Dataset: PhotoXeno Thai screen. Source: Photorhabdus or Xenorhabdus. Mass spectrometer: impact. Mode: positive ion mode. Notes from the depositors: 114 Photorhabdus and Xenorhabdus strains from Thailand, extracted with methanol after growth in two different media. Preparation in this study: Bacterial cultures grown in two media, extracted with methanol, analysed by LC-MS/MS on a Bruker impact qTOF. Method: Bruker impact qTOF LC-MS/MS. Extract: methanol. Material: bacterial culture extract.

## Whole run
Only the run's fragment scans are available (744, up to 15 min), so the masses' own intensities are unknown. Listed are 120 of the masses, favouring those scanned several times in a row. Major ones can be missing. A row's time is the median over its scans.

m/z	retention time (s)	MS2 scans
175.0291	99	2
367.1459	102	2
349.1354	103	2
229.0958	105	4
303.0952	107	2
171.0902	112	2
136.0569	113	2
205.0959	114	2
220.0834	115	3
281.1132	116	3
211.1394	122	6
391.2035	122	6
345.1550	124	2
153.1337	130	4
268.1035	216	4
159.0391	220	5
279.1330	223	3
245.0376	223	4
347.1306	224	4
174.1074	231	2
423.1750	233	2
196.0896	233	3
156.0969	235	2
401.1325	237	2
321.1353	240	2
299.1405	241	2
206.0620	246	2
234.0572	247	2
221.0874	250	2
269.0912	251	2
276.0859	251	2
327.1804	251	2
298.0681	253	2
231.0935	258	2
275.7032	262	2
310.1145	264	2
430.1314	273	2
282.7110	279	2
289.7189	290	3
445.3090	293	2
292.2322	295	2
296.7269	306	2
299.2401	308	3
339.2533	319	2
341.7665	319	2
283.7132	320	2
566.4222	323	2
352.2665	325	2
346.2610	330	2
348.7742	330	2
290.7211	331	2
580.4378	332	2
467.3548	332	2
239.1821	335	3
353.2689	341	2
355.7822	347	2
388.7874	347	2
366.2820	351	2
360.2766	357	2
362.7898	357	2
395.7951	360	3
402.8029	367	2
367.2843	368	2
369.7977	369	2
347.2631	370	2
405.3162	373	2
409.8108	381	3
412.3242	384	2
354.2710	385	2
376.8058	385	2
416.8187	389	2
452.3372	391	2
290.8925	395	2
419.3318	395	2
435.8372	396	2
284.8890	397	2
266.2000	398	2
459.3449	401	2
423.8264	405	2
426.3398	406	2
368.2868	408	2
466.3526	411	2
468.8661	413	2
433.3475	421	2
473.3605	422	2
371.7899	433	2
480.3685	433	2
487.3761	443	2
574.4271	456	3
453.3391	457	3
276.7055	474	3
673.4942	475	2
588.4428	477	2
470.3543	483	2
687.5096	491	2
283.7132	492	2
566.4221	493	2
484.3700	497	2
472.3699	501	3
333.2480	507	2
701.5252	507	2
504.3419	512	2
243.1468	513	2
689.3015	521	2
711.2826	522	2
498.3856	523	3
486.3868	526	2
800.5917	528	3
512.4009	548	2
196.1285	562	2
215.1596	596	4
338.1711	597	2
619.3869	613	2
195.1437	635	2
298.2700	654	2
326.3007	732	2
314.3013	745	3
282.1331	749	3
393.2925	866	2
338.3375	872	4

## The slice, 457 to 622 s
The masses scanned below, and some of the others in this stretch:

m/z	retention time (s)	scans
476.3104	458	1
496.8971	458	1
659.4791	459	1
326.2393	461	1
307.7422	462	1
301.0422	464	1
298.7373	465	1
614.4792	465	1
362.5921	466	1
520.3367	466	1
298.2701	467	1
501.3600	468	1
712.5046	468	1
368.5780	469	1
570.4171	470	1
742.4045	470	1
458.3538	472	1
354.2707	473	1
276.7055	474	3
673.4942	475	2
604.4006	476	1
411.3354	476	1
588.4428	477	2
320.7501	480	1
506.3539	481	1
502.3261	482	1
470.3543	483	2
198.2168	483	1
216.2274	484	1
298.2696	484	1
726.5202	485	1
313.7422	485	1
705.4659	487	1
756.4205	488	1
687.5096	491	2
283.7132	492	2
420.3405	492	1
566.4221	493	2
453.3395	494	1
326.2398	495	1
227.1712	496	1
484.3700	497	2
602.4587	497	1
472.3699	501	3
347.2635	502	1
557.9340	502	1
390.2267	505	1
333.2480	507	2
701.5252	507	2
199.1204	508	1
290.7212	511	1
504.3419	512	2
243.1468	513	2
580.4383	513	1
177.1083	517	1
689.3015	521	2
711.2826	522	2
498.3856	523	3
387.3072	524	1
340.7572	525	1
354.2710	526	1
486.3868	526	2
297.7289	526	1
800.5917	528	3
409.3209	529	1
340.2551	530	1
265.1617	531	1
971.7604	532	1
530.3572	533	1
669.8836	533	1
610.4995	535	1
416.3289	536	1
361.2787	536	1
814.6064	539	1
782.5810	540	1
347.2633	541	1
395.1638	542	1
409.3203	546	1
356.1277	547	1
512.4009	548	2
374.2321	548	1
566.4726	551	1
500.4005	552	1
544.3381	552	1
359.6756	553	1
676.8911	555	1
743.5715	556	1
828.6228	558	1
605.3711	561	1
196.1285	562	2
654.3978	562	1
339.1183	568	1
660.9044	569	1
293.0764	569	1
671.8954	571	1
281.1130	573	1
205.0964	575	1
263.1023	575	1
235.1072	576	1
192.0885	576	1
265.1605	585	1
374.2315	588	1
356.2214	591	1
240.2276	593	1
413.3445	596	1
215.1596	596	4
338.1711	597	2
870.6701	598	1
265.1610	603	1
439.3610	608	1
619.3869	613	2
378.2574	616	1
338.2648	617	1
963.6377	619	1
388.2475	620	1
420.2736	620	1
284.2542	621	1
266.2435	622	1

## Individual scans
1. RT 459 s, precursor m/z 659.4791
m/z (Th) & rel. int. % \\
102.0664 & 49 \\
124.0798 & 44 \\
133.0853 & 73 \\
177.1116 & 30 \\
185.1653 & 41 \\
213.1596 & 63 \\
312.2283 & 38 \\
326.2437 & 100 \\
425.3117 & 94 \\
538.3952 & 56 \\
C36H63N6O5+; most likely C36H62N6O5 as [M+H]+. No structure assigned. Class: Carboxylic acids and derivatives.
Assigned peaks:
  213.1596: C11H21N2O2+
  185.1653: C10H21N2O+
  102.0664: C3H8N3O+
Ranked candidates for C36H62N6O5 [M+H]+:
  Rhabdopeptide N, CNC(C(=O)NC(C(=O)N(C)C(C(=O)NC(C(=O)N(C)C(C(=O)NCCc1ccccc1)C(C)C)C(C)C)C(C)C)C(C)C)C(C)C 7%
  Rhabdopeptide L, CNC(C(=O)NC(C(=O)NC(C(=O)N(C)C(C(=O)N(C)C(C(=O)NCCc1ccccc1)C(C)C)C(C)C)C(C)C)C(C)C)C(C)C 4%
  something else 89%

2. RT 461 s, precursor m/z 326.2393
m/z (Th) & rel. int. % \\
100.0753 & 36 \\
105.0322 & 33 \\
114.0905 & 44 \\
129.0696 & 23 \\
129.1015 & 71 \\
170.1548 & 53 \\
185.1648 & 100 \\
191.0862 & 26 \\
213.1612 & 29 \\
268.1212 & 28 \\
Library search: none. No confident formula. Small ions: 170.1548 C10H20NO+.

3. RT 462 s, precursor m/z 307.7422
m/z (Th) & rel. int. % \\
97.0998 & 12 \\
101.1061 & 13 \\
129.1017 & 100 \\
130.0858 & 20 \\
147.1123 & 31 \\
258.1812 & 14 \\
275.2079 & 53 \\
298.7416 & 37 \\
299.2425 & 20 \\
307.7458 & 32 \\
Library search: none. No confident formula. Small ions: 101.1061 C5H13N2+, 97.0998 C7H13+.

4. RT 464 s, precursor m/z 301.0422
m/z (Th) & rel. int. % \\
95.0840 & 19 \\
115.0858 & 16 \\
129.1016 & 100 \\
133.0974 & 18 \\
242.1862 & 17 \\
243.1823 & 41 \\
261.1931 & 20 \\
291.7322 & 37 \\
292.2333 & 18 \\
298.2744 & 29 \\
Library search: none. No confident formula. Small ions: 115.0858 C5H11N2O+.

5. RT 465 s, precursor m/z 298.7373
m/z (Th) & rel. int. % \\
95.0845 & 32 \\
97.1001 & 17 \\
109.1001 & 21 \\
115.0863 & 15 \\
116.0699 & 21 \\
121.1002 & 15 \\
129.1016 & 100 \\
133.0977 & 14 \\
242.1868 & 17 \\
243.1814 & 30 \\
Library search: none. No confident formula. Small ions: 97.1001 C7H13+.

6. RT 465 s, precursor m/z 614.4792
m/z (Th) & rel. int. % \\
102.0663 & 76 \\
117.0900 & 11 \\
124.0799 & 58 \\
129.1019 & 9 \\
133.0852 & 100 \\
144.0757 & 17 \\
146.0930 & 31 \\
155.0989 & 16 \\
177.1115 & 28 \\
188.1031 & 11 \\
Tentative composition C31H68NO10+.
Assigned peaks:
  177.1115: C8H17O4+
  133.0852: C6H13O3+
  117.0900: C6H13O2+

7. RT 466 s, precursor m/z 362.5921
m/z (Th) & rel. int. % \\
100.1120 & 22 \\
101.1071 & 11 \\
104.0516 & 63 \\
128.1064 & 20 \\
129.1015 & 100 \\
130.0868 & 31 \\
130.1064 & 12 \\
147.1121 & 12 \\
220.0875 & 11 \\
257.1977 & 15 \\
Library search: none. No confident formula. Small ions: 101.1071 C5H13N2+, 100.1120 C6H14N+.

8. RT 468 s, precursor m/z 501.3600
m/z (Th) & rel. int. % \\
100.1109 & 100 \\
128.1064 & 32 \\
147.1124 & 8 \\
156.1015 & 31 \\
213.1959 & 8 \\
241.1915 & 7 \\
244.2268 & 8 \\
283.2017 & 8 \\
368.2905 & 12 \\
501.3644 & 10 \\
C25H49N4O6+; most likely C25H48N4O6 as [M+H]+. No structure assigned. This scan alone may not settle the call.
Assigned peaks:
  501.3644: C25H49N4O6+ precursor
  368.2905: C20H38N3O3+
  283.2017: C15H27N2O3+
  244.2268: C14H30NO2+
  213.1959: C12H25N2O+
  156.1015: C8H14NO2+
  147.1124: C6H15N2O2+
  128.1064: C7H14NO+
  100.1109: C6H14N+
Ranked candidates for C25H48N4O6 [M+H]+:
  CCCCCCCCCCCC(O)CC(=O)NC(CCC(N)=O)C(=O)NC(CCCCN)C(=O)O (in silico) 14%
  something else 86%

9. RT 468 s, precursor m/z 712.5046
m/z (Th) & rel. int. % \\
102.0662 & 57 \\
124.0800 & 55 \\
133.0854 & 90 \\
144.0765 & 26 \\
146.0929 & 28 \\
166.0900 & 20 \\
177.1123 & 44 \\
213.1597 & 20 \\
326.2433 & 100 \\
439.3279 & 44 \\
Tentative composition C39H66N7O5+.
Assigned peaks:
  213.1597: C11H21N2O2+
  144.0765: C5H10N3O2+
  102.0662: C3H8N3O+

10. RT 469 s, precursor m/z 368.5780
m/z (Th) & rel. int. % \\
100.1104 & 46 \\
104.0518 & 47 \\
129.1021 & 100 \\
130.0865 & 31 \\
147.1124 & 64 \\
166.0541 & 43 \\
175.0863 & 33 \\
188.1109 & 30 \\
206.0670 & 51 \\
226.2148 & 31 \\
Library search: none. No confident formula. Small ions: 100.1104 C6H14N+.

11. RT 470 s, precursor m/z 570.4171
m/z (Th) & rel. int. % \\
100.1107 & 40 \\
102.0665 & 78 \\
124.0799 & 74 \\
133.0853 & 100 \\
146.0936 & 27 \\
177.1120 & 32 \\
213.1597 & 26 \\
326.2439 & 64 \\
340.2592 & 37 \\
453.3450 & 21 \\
C29H56N5O6+; most likely C29H55N5O6 as [M+H]+. No structure assigned. Class: Carboxylic acids and derivatives. This scan alone may not settle the call.
Assigned peaks:
  453.3450: C24H45N4O4+
  340.2592: C18H34N3O3+
  326.2439: C17H32N3O3+
  213.1597: C11H21N2O2+
  102.0665: C3H8N3O+
  100.1107: C6H14N+

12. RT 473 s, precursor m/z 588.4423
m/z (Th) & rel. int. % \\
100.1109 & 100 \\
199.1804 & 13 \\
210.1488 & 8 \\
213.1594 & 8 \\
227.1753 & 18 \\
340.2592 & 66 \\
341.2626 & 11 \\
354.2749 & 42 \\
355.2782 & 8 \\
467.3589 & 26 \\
Tentatively CNC(C(=O)N(C)C(C(=O)N(C)C(C(=O)N(C)C(CC(C)C)C(=O)NCCc1ccccc1)C(C)C)C(C)C)C(C)C or a related isomer (C33H57N5O4, [M+H]+). Class: Carboxylic acids and derivatives.
Assigned peaks:
  227.1753: C12H23N2O2+
  213.1594: C11H21N2O2+
  210.1488: C12H20NO2+
  199.1804: C11H23N2O+
  100.1109: C6H14N+

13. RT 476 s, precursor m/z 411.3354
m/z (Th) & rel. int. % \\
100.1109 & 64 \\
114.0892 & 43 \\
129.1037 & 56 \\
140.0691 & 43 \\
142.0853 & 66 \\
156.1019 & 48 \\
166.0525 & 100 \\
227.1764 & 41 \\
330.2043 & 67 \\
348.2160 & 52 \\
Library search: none. No confident formula. Small ions: 100.1109 C6H14N+.

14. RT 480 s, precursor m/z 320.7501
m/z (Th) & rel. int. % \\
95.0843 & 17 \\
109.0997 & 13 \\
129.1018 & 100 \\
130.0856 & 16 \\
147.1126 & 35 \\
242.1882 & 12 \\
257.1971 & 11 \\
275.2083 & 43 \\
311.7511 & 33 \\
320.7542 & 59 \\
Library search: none. No confident formula.

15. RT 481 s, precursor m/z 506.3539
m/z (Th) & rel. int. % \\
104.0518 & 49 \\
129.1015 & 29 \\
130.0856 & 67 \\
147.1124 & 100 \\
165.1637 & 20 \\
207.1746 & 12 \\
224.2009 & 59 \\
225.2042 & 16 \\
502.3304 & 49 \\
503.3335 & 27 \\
Tentative composition C28H48N3O5+. This scan alone may not settle the call.
Assigned peaks:
  224.2009: C14H26NO+
  207.1746: C14H23O+
  165.1637: C12H21+
  147.1124: C6H15N2O2+
  130.0856: C6H12NO2+
  129.1015: C6H13N2O+

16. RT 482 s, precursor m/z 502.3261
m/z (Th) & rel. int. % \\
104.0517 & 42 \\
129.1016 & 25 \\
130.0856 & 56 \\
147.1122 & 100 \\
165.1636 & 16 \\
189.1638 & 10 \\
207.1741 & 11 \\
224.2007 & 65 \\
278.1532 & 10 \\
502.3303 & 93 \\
C25H48N3O5S+; most likely C25H47N3O5S as [M+H]+. No structure assigned.
Assigned peaks:
  502.3303: C25H48N3O5S+ precursor
  278.1532: C11H24N3O3S+
  224.2007: C14H26NO+
  207.1741: C14H23O+
  189.1638: C14H21+
  165.1636: C12H21+
  147.1122: C6H15N2O2+
  130.0856: C6H12NO2+
  129.1016: C6H13N2O+
  104.0517: C4H10NS+
Ranked candidates for C25H47N3O5S [M+H]+:
  CCCCC=CCCCCCC(O)CC(=O)NC(CCSC)C(=O)NC(CCCCN)C(=O)O (in silico) 10%
  something else 90%

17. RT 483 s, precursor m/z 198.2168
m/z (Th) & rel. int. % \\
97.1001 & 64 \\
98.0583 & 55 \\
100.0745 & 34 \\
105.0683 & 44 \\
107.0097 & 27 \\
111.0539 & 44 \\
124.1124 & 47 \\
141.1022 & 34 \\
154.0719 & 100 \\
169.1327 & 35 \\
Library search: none. No confident formula.

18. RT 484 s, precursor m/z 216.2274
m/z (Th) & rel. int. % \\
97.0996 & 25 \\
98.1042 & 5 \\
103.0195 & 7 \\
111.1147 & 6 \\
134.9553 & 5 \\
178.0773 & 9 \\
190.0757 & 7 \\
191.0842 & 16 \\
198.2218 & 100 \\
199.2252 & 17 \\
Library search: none. No confident formula.

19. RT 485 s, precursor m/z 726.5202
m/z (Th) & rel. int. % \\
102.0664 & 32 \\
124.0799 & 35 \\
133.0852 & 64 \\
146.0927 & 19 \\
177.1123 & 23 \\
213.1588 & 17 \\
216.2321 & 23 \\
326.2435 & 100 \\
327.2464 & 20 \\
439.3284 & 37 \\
Tentative composition C40H68N7O5+. This scan alone may not settle the call.
Assigned peaks:
  216.2321: C13H30NO+
  213.1588: C11H21N2O2+
  102.0664: C3H8N3O+

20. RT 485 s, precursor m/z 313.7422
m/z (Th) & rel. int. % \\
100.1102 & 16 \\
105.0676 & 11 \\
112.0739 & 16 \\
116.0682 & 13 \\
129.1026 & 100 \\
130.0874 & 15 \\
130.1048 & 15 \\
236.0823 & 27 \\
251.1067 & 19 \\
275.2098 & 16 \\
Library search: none. No confident formula. Small ions: 100.1102 C6H14N+.

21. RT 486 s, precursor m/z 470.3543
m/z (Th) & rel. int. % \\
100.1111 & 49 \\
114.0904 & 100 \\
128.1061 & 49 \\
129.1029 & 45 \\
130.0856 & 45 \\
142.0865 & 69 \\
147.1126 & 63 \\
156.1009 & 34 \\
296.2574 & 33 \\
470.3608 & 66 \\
Tentative composition C25H48N3O5+. This scan alone may not settle the call.
Assigned peaks:
  470.3608: C25H48N3O5+ precursor
  296.2574: C18H34NO2+
  156.1009: C8H14NO2+
  147.1126: C6H15N2O2+
  142.0865: C7H12NO2+
  130.0856: C6H12NO2+
  129.1029: C6H13N2O+
  128.1061: C7H14NO+
  114.0904: C6H12NO+
  100.1111: C6H14N+

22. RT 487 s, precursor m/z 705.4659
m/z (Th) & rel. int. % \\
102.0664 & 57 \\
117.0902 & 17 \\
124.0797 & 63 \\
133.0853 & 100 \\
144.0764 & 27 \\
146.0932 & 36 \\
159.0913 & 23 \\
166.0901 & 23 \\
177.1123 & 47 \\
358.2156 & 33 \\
C37H65N6O5S+; most likely C37H64N6O5S as [M+H]+. No structure assigned. This scan alone may not settle the call.
Assigned peaks:
  166.0901: C6H16NO2S+
  159.0913: C10H11N2+
  144.0764: C5H10N3O2+
  117.0902: C6H13O2+
  102.0664: C3H8N3O+

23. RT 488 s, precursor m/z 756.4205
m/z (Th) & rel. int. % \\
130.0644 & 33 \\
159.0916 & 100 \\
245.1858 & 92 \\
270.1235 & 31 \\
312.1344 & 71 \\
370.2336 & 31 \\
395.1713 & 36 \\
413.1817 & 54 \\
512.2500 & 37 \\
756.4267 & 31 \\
Tentatively CCC(C)C1NC(=O)C(C(C)C)NC(=O)C(C(C)O)NC(=O)C(Cc2c[nH]c3ccccc23)NC(=O)C(NC(C)=O)C(C)OC(=O)C(CC(C)C)NC1=O or a related isomer (C38H57N7O9, [M+H]+).
Assigned peaks:
  756.4267: C38H58N7O9+ precursor
  512.2500: C26H34N5O6+
  159.0916: C10H11N2+
  130.0644: C9H8N+
Ranked candidates for C38H57N7O9 [M+H]+:
  CCC(C)C1NC(=O)C(C(C)C)NC(=O)C(C(C)O)NC(=O)C(Cc2c[nH]c3ccccc23)NC(=O)C(NC(C)=O)C(C)OC(=O)C(CC(C)C)NC1=O 38%
  something else 62%

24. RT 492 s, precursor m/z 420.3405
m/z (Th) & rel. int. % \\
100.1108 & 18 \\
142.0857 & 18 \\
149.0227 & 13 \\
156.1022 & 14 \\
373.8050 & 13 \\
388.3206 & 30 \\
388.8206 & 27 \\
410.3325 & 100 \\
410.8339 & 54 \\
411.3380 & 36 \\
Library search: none. No confident formula. Small ions: 100.1108 C6H14N+.

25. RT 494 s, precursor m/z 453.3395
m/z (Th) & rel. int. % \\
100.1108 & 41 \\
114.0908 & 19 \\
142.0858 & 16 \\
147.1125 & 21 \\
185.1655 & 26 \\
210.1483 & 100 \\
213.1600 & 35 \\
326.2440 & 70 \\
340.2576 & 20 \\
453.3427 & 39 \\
Tentative composition C24H45N4O4+.
Assigned peaks:
  453.3427: C24H45N4O4+ precursor
  210.1483: C12H20NO2+
  185.1655: C10H21N2O+
  147.1125: C6H15N2O2+
  142.0858: C7H12NO2+
  114.0908: C6H12NO+
  100.1108: C6H14N+

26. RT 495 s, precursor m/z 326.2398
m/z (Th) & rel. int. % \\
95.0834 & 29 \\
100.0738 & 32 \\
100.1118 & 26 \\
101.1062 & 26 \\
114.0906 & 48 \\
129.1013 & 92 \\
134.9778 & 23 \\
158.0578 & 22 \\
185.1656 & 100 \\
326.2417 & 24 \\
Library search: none. No confident formula. Small ions: 101.1062 C5H13N2+, 100.1118 C6H14N+.

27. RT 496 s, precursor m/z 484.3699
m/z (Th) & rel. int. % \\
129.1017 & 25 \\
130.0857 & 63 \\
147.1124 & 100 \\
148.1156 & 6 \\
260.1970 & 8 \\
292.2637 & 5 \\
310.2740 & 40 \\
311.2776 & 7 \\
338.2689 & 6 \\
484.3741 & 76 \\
C26H50N3O5+; most likely C26H49N3O5 as [M+H]+. No structure assigned.
Assigned peaks:
  484.3741: C26H50N3O5+ precursor
  338.2689: C20H36NO3+
  310.2740: C19H36NO2+
  292.2637: C19H34NO+
  147.1124: C6H15N2O2+
  130.0857: C6H12NO2+
  129.1017: C6H13N2O+

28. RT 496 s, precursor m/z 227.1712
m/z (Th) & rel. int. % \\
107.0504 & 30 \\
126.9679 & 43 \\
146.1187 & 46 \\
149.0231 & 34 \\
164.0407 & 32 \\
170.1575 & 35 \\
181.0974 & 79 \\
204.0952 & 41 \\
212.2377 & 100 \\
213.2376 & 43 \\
Tentative composition C12H23N2O2+. May be an in-source fragment. Some main peaks are unassigned, so the spectrum may be mixed.

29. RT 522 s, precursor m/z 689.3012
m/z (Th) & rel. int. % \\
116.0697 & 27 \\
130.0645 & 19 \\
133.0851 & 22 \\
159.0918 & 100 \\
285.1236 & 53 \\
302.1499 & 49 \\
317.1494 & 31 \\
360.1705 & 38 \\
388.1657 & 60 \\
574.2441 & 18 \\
Tentatively xeneprotide A, CC1OC(=O)C2CCCN2C(=O)C(Cc2c[nH]c3ccccc23)NC(=O)C(Cc2c[nH]c3ccccc23)NC(=O)C1NC(=O)Cc1ccccc1 or a related isomer (C39H40N6O6, [M+H]+).
Assigned peaks:
  574.2441: C34H32N5O4+
  159.0918: C10H11N2+
  130.0645: C9H8N+
  116.0697: C5H10NO2+

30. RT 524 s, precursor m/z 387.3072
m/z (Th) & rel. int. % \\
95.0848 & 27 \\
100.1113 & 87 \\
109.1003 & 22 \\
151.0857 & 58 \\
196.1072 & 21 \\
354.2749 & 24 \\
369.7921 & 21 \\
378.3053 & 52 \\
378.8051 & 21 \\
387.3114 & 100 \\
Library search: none. No confident formula. Small ions: 100.1113 C6H14N+.

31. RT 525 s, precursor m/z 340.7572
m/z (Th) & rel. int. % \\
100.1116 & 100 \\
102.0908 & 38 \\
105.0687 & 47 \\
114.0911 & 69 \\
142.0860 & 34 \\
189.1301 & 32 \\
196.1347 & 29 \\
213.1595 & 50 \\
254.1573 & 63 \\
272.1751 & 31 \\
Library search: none. No confident formula. Small ions: 100.1116 C6H14N+.

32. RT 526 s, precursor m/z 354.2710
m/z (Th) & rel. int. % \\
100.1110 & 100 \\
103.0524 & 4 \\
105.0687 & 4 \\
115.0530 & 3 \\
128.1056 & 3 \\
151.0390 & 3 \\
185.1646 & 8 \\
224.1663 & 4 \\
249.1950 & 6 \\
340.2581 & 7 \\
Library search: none. Formula candidates: C19H36N3O3+ 0.24. Small ions: 100.1110 C6H14N+.

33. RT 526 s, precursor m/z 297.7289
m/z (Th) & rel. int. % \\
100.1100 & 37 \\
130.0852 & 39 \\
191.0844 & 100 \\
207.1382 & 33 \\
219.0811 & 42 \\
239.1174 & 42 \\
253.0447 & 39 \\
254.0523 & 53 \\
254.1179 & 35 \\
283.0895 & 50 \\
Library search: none. No confident formula.

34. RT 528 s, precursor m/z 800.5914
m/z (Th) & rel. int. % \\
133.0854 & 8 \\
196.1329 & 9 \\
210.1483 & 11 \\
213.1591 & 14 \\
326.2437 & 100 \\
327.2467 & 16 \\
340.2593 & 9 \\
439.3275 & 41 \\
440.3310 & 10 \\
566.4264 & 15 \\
C44H78N7O6+; most likely C44H77N7O6 as [M+H]+. No structure assigned.
Assigned peaks:
  213.1591: C11H21N2O2+
  210.1483: C12H20NO2+
  196.1329: C11H18NO2+
Ranked candidates for C44H77N7O6 [M+H]+:
  CNC(C(=O)NC(C(=O)N(C)C(C(=O)N(C)C(C(=O)N(C)C(C(=O)N(C)C(CC(C)C)C(=O)NCCc1ccccc1)C(C)C)C(C)C)C(C)C)C(C)C)C(C)C (in silico) 12%
  Rhabdopeptide 5, CNC(CC(C)C)C(=O)N(C)C(C(=O)NC(C(=O)N(C)C(C(=O)N(C)C(C(=O)N(C)C(C(=O)NCCc1ccccc1)C(C)C)C(C)C)C(C)C)C(C)C)C(C)C 6%
  something else 82%

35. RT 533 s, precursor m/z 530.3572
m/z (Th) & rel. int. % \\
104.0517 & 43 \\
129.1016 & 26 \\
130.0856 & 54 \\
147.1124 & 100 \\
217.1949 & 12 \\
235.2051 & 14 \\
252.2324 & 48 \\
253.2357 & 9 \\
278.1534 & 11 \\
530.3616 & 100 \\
Tentative composition C27H52N3O5S+.
Assigned peaks:
  530.3616: C27H52N3O5S+ precursor
  252.2324: C16H30NO+
  235.2051: C16H27O+
  147.1124: C6H15N2O2+
  130.0856: C6H12NO2+
  129.1016: C6H13N2O+
  104.0517: C4H10NS+
Ranked candidates for C27H51N3O5S [M+H]+:
  CCCCCCC=CCCCCCC(O)CC(=O)NC(CCSC)C(=O)NC(CCCCN)C(=O)O (in silico) 19%
  something else 81%

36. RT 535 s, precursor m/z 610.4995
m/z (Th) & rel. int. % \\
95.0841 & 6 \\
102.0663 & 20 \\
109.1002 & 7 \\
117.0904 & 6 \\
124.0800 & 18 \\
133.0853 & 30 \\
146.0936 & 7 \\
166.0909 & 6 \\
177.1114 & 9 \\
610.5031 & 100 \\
C36H68NO6+; most likely C36H64O6 as [M+NH4]+. No structure assigned.
Assigned peaks:
  610.5031: C36H68NO6+ precursor
  117.0904: C6H13O2+
  109.1002: C8H13+
  95.0841: C7H11+

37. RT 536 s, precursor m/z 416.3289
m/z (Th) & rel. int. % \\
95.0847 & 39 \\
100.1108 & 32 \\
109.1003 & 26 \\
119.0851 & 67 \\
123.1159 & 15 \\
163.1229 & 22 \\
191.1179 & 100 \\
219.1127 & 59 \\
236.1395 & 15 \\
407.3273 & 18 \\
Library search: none. No confident formula. Small ions: 100.1108 C6H14N+.

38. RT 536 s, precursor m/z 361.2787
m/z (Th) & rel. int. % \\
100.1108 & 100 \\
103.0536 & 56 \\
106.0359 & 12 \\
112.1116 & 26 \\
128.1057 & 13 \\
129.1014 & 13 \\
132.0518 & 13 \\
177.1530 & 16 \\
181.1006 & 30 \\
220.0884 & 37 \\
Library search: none. No confident formula. Small ions: 112.1116 C7H14N+, 100.1108 C6H14N+.

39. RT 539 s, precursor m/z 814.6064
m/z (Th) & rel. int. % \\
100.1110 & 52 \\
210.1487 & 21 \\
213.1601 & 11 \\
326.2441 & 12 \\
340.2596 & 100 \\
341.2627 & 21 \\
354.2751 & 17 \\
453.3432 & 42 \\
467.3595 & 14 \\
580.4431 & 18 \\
Tentative composition C45H80N7O6+.
Assigned peaks:
  210.1487: C12H20NO2+
  100.1110: C6H14N+

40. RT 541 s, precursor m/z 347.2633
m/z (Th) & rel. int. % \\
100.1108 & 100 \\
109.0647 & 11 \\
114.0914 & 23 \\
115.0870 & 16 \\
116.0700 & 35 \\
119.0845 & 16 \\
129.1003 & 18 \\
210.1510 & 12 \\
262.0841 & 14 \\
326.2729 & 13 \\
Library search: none. No confident formula. Small ions: 116.0700 C5H10NO2+, 115.0870 C5H11N2O+, 100.1108 C6H14N+.

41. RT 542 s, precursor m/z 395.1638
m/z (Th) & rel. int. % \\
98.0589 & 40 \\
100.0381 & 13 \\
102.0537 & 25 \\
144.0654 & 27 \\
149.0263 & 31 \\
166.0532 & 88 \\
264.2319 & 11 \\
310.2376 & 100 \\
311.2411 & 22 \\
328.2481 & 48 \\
Tentative composition C18H28NaO8+. This scan alone may not settle the call. Some main peaks are unassigned, so the spectrum may be mixed.

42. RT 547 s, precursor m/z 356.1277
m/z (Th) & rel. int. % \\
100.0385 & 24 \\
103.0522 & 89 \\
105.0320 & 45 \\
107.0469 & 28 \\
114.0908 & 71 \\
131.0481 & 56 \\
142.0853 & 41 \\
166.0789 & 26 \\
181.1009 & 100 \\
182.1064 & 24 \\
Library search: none. Formula candidates: C20H19FNO4+ 0.45; C20H22NO3S+ 0.35.

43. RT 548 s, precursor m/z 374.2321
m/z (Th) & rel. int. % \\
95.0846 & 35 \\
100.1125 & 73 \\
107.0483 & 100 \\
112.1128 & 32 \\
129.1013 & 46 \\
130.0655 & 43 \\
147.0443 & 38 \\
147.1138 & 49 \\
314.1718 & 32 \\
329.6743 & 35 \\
Tentative composition C19H36NO4S+. Another ion of the same compound would help confirm this.
Assigned peaks:
  147.0443: C9H7O2+
  130.0655: C9H8N+
  112.1128: C7H14N+
  107.0483: C7H7O+
  100.1125: C6H14N+
  95.0846: C7H11+

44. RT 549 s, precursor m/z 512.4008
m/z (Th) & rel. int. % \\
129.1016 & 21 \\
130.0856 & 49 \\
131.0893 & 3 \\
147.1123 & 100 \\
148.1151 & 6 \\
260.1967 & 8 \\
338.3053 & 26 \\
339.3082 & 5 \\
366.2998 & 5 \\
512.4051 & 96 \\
C28H54N3O5+; most likely C28H53N3O5 as [M+H]+. No structure assigned.
Assigned peaks:
  512.4051: C28H54N3O5+ precursor
  366.2998: C22H40NO3+
  338.3053: C21H40NO2+
  147.1123: C6H15N2O2+
  130.0856: C6H12NO2+
  129.1016: C6H13N2O+

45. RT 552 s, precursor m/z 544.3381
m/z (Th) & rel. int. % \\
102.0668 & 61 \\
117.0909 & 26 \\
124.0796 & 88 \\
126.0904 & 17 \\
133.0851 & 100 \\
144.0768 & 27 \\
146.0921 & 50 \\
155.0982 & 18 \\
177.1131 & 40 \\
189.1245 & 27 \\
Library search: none. No confident formula.

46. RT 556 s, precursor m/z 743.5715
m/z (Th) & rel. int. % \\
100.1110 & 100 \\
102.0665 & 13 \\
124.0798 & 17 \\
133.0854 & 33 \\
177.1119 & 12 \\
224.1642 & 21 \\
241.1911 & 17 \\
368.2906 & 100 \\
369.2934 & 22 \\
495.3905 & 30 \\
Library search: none. Formula candidates: C41H79N2O9+ 0.09. Small ions: 100.1110 C6H14N+.

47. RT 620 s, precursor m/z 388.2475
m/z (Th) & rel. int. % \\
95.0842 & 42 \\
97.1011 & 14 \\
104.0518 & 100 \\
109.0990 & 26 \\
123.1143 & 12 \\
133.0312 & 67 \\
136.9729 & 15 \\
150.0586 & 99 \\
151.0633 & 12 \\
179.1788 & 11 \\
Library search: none. Formula candidates: C20H38NO4S+ 0.51. If right, neutral C20H37NO4S, [M+H]+. Under C20H38NO4S+: assigned product ions: 179.1788 C13H23+, 150.0586 C5H12NO2S+, 133.0312 C5H9O2S+, 123.1143 C9H15+, 109.0990 C8H13+, 104.0518 C4H10NS+, 97.1011 C7H13+, 95.0842 C7H11+.

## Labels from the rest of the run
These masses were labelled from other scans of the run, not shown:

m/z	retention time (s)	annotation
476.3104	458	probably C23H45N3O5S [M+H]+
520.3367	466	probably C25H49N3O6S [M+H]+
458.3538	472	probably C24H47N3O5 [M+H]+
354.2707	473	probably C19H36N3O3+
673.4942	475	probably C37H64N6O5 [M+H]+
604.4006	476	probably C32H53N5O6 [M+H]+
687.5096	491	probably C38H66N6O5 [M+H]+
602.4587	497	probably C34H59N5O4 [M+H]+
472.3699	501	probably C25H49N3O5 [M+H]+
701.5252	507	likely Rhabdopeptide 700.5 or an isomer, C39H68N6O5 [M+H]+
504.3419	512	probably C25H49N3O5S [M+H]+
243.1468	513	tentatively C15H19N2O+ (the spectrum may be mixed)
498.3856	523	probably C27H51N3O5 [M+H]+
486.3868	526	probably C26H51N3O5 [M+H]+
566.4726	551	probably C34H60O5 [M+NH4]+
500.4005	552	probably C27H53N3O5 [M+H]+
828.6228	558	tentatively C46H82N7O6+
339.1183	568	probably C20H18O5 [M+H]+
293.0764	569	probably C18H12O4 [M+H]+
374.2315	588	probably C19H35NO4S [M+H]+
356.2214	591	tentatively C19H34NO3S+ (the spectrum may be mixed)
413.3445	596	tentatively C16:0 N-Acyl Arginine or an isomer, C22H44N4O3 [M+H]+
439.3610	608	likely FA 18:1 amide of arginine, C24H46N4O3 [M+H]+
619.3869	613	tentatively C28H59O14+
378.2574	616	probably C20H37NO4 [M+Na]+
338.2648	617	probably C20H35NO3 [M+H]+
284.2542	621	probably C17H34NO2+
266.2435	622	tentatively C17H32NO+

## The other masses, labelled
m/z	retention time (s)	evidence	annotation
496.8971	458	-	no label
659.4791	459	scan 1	probably C36H62N6O5 [M+H]+
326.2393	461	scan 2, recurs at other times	no label (perhaps background, or a peak's tail)
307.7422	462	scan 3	no label
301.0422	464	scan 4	no label
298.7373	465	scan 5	no label
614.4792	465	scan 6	tentatively C31H68NO10+
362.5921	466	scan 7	no label
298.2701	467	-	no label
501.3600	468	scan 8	probably C25H48N4O6 [M+H]+
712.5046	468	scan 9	tentatively C39H66N7O5+
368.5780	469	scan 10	no label
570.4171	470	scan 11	probably C29H55N5O6 [M+H]+
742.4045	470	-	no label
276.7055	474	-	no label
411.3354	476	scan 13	no label
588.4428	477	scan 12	tentatively CNC(C(=O)N(C)C(C(=O)N(C)C(C(=O)N(C)C(CC(C)C)C(=O)NCCc1ccccc1)C(C)C)C(C)C)C(C)C or an isomer, C33H57N5O4 [M+H]+
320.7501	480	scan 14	no label
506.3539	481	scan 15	tentatively C28H48N3O5+
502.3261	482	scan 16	probably C25H47N3O5S [M+H]+
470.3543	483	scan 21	tentatively C25H48N3O5+
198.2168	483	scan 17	no label
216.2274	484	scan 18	no label
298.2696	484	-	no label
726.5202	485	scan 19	tentatively C40H68N7O5+
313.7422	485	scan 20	no label
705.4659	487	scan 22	probably C37H64N6O5S [M+H]+
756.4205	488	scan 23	tentatively CCC(C)C1NC(=O)C(C(C)C)NC(=O)C(C(C)O)NC(=O)C(Cc2c[nH]c3ccccc23)NC(=O)C(NC(C)=O)C(C)OC(=O)C(CC(C)C)NC1=O or an isomer, C38H57N7O9 [M+H]+
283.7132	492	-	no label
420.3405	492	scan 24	no label
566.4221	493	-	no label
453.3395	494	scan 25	tentatively C24H45N4O4+
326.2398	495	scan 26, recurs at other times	no label (perhaps background, or a peak's tail)
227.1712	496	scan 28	tentatively C12H23N2O2+ (the spectrum may be mixed)
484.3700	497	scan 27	probably C26H49N3O5 [M+H]+
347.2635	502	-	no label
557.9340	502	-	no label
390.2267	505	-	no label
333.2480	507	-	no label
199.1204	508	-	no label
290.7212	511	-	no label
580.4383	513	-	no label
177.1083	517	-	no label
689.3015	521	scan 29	tentatively xeneprotide A or an isomer, C39H40N6O6 [M+H]+
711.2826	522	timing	probably [M+Na]+ of the molecule that gives 689.3015 (tentatively xeneprotide A or an isomer)
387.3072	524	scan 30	no label
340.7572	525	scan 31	no label
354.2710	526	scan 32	no label
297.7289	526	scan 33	no label
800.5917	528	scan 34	probably C44H77N7O6 [M+H]+
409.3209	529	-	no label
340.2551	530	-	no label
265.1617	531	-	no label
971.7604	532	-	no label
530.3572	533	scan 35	tentatively C27H52N3O5S+
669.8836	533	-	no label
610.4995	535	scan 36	probably C36H64O6 [M+NH4]+
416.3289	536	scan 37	no label
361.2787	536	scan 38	no label
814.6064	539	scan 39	tentatively C45H80N7O6+
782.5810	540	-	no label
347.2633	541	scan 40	no label
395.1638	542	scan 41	tentatively C18H28NaO8+ (the spectrum may be mixed)
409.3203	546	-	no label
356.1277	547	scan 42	no label
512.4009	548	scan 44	probably C28H53N3O5 [M+H]+
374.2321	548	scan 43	tentatively C19H36NO4S+
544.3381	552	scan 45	no label
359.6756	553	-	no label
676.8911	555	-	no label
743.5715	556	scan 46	no label
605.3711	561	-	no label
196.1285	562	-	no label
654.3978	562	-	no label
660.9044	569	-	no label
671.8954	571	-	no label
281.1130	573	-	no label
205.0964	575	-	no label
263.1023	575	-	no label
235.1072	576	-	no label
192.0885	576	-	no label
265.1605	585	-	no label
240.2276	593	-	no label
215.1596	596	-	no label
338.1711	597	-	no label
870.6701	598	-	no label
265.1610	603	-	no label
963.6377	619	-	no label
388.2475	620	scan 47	no label
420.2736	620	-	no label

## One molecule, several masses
- At 521 s, 2 masses probably come from one molecule, tentatively xeneprotide A or an isomer (C39H40N6O6): 689.3015 [M+H]+ and 711.2826 [M+Na]+.